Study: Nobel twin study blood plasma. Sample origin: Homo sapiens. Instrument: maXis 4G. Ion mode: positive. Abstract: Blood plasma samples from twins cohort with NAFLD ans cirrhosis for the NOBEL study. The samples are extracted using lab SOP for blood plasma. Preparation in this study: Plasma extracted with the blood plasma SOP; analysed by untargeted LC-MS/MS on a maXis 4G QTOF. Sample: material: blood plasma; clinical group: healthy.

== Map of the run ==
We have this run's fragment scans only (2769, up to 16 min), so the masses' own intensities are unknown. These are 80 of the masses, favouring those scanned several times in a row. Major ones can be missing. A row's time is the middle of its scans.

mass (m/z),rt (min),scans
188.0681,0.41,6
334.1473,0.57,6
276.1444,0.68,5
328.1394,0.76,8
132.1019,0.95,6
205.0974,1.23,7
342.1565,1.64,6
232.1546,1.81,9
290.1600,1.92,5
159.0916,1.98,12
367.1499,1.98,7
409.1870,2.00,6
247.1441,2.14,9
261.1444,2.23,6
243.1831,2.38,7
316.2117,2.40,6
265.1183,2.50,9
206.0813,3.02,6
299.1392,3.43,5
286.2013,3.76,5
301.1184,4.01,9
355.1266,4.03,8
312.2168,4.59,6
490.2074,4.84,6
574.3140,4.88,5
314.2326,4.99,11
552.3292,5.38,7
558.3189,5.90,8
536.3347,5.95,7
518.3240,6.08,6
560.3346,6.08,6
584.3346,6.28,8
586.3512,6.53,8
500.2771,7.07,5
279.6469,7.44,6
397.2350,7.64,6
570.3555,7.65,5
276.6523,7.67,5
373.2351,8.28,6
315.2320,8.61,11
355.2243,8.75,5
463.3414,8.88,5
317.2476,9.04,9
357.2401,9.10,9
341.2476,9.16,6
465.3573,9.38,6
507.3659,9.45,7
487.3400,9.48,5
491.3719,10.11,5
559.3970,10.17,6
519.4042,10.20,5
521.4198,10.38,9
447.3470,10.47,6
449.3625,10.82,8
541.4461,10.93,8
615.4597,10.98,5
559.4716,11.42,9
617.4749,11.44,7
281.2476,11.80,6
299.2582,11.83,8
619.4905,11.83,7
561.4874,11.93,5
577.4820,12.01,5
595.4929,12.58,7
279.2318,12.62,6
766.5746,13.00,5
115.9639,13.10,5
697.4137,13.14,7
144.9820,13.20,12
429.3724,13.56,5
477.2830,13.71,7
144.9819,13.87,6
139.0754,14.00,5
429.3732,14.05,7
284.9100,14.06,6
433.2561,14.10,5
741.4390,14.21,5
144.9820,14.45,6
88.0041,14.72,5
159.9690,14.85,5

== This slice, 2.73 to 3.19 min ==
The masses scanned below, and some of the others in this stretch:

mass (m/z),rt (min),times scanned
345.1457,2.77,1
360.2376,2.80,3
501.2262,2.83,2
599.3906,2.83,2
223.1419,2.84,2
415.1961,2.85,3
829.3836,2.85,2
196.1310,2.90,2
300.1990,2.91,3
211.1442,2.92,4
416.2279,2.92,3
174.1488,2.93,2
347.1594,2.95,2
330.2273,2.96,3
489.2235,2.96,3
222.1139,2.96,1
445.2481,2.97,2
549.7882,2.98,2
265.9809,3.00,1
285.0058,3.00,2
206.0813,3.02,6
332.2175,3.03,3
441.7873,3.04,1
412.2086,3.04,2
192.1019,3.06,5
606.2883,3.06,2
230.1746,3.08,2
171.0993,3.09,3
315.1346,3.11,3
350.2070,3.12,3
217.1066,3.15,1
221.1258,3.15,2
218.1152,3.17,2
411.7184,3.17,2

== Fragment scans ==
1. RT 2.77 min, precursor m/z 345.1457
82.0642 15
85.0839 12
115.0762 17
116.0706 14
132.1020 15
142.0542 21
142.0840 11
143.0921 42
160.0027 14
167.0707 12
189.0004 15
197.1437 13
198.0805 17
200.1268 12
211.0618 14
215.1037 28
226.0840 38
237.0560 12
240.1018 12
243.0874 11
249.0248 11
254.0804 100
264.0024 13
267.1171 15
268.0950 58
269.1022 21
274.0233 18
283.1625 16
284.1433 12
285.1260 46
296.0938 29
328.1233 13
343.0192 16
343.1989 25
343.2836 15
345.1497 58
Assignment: Small ions: 167.0707 C9H11O3+, 143.0921 C5H11N4O+, 132.1020 C6H14NO2+, 116.0706 C5H10NO2+. No confident formula. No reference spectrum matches.

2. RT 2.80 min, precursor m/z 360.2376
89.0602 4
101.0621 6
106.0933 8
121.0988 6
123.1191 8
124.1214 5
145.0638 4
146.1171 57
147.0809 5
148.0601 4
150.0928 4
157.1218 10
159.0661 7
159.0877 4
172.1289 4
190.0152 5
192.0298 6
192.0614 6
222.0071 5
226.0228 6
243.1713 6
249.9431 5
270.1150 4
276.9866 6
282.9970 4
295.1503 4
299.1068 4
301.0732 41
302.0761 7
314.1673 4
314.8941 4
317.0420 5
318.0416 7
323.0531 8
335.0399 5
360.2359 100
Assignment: Small ions: 159.0661 C8H7N4+, 157.1218 C9H17O2+, 146.1171 C7H16NO2+, 89.0602 C4H9O2+. No confident formula. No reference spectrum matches.

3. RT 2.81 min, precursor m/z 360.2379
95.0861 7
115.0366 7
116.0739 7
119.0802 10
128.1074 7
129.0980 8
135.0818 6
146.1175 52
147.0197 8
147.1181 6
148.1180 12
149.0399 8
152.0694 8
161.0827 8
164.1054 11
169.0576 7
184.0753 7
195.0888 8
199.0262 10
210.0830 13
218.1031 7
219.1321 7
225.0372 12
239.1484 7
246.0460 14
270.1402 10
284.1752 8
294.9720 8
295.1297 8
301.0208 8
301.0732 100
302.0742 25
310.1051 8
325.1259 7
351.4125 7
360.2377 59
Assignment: Small ions: 146.1175 C7H16NO2+, 128.1074 C7H14NO+. No confident formula. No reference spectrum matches.

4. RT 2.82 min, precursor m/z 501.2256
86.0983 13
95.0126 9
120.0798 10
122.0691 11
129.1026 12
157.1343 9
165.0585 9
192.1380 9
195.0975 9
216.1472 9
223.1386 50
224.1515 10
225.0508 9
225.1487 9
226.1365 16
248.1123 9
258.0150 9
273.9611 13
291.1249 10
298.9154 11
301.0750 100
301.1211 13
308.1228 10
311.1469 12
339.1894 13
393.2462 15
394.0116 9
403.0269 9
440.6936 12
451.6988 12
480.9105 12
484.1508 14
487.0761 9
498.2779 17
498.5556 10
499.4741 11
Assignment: Small ions: 129.1026 C6H13N2O+, 95.0126 C5H3O2+. No confident formula. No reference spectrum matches.

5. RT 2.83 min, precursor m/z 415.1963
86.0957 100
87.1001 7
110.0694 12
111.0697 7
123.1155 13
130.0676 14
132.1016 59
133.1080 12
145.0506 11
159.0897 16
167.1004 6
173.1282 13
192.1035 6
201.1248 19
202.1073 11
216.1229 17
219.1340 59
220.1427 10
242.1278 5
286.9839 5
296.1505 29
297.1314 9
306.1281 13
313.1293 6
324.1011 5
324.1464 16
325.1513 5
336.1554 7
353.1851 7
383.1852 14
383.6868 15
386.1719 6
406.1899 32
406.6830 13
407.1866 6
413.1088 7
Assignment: Small ions: 173.1282 C8H17N2O2+, 145.0506 C7H5N4+, 132.1016 C6H14NO2+, 86.0957 C5H12N+. No confident formula. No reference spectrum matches.

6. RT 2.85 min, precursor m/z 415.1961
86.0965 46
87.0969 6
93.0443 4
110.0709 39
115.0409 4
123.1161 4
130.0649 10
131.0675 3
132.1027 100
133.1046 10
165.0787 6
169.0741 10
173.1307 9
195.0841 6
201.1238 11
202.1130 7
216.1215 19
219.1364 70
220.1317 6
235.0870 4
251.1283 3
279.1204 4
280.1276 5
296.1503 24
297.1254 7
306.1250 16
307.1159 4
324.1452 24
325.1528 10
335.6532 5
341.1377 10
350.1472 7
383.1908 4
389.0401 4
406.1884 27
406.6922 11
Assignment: Small ions: 130.0649 C9H8N+, 110.0709 C5H8N3+, 86.0965 C5H12N+. No confident formula. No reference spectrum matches.

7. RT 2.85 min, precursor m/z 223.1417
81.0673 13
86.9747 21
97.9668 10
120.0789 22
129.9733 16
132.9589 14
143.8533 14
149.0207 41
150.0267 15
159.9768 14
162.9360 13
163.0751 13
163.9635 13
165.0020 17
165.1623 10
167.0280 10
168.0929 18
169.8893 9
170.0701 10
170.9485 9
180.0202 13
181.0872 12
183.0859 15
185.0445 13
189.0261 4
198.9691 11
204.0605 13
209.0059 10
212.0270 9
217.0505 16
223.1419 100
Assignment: Tentative composition C10H20N2NaO2+. Another ion of the same compound would help confirm this. Much of the strong signal is not assigned to this ion.

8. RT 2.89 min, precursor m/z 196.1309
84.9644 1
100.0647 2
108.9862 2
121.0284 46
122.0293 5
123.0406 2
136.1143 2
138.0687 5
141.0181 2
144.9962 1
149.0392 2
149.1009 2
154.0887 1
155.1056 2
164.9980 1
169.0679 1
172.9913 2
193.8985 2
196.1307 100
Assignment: Ion formula C9H19NNaO2+; adduct and structure open. Another ion of the same compound would help confirm this.

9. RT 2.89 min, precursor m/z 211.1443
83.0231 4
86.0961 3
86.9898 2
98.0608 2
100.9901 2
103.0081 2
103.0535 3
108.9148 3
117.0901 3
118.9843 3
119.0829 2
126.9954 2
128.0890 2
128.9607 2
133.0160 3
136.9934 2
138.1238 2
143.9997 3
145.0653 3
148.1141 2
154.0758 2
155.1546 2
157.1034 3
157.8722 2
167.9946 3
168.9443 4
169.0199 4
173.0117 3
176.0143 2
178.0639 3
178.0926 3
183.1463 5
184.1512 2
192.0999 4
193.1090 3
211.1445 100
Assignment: Tentative composition C11H19N2O2+.

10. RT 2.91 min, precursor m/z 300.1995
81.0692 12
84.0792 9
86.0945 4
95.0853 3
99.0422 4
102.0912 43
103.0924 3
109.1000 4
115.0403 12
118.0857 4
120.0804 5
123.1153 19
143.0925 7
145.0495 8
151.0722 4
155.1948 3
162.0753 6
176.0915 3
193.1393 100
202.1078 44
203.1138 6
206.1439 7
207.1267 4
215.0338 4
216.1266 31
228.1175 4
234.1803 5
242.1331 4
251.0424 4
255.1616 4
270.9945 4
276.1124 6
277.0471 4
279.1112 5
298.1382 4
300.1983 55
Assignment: Small ions: 102.0912 C5H12NO+, 81.0692 C6H9+. No confident formula. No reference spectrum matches.

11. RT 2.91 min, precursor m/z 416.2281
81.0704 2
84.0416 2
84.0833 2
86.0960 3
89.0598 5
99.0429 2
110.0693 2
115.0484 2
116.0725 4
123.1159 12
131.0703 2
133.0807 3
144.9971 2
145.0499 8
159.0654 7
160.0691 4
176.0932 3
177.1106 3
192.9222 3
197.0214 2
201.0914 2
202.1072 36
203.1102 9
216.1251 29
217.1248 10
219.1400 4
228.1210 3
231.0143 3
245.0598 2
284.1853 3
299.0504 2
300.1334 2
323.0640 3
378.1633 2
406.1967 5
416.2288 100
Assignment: Small ions: 159.0654 C7H11O4+, 131.0703 C6H11O3+, 89.0598 C4H9O2+, 86.0960 C5H12N+. No confident formula. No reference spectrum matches.

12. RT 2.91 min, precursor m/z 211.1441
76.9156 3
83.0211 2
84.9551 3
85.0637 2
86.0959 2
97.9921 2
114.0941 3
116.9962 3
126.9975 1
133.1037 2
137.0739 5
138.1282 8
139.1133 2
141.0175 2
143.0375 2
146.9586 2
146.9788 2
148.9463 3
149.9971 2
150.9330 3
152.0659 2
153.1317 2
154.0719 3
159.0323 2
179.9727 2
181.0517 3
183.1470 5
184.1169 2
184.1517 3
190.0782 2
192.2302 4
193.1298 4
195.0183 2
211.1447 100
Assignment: Tentatively Cyclo(proline-leucine), CC(C)CC1NC(=O)C2CCCN2C1=O or a related isomer (C11H18N2O2, [M+H]+).

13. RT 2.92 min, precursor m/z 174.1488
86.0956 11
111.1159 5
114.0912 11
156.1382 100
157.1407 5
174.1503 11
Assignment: C9H20NO2+; most likely C9H19NO2 as [M+H]+. No structure assigned. Estimated probability 0.84.
Peak assignments:
86.0956 C5H12N+ (C4H8O2 lost)
111.1159 C8H15+ (CH5NO2 lost)
114.0912 C6H12NO+ (C3H8O lost)
156.1382 C9H18NO+ (H2O lost)
174.1503 C9H20NO2+ precursor

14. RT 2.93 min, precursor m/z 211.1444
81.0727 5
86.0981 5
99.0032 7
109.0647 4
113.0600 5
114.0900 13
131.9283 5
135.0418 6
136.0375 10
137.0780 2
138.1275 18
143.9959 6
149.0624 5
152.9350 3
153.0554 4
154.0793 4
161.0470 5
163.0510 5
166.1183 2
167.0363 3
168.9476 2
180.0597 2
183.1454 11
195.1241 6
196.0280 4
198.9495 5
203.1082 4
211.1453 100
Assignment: Tentatively Cyclo(proline-leucine), CC(C)CC1NC(=O)C2CCCN2C1=O or a related isomer (C11H18N2O2, [M+H]+).

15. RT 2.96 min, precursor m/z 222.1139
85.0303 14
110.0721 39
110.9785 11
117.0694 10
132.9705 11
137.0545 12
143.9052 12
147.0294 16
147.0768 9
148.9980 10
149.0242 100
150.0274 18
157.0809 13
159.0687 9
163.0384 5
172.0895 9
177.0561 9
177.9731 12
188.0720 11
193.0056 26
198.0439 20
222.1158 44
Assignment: Small ions: 117.0694 C9H9+. No confident formula. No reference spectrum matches.

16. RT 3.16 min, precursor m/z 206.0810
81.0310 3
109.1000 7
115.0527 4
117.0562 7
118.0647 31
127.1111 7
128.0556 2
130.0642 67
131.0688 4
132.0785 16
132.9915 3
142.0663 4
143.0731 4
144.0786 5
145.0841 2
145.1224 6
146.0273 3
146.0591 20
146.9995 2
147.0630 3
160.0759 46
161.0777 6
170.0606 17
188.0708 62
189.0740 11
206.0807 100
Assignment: Indolelactic acid, C11H11NO3, [M+H]+, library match (level 2). SMILES O=C(O)C(O)Cc1c[nH]c2ccccc12.
Peak assignments:
118.0647 C8H8N+ (C3H4O3 lost)
130.0642 C9H8N+ indolylmethyl (quinolinium)
146.0591 C9H8NO+ (C2H4O2 lost)
160.0759 C10H10NO+ (CH2O2 lost)
170.0606 C11H8NO+ (2 H2O lost)
188.0708 C11H10NO2+ (H2O lost)
206.0807 C11H12NO3+ precursor

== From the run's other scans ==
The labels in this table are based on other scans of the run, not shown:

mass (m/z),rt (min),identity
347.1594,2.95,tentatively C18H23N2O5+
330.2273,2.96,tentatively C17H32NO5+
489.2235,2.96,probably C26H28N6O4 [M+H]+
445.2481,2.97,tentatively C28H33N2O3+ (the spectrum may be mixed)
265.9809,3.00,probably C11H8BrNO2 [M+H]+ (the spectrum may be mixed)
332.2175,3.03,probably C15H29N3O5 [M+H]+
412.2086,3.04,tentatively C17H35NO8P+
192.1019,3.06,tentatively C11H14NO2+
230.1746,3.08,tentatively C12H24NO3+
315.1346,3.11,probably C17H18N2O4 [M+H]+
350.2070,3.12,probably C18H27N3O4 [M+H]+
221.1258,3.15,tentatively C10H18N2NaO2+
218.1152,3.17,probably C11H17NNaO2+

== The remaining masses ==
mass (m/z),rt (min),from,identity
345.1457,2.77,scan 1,unassigned
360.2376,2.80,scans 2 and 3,unassigned
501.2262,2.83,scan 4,unassigned
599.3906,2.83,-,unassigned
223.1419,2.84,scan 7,tentatively C10H20N2NaO2+ (the spectrum may be mixed)
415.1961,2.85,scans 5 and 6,unassigned
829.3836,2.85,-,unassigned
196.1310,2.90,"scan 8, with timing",probably [M+Na]+ of the molecule that gives 174.1488 (C9H19NO2)
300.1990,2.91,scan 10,unassigned
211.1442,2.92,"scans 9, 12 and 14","tentatively Cyclo(proline-leucine) or an isomer, C11H18N2O2 [M+H]+"
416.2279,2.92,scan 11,unassigned
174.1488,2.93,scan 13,probably C9H19NO2 [M+H]+
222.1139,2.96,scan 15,unassigned
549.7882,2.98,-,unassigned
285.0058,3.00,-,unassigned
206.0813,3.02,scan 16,"putatively Indolelactic acid, C11H11NO3 [M+H]+"
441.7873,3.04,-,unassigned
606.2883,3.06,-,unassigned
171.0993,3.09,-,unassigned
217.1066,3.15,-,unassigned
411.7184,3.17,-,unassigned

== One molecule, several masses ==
- At 2.93 min, 2 masses probably come from one molecule, C9H19NO2: 174.1488 [M+H]+ and 196.1310 [M+Na]+.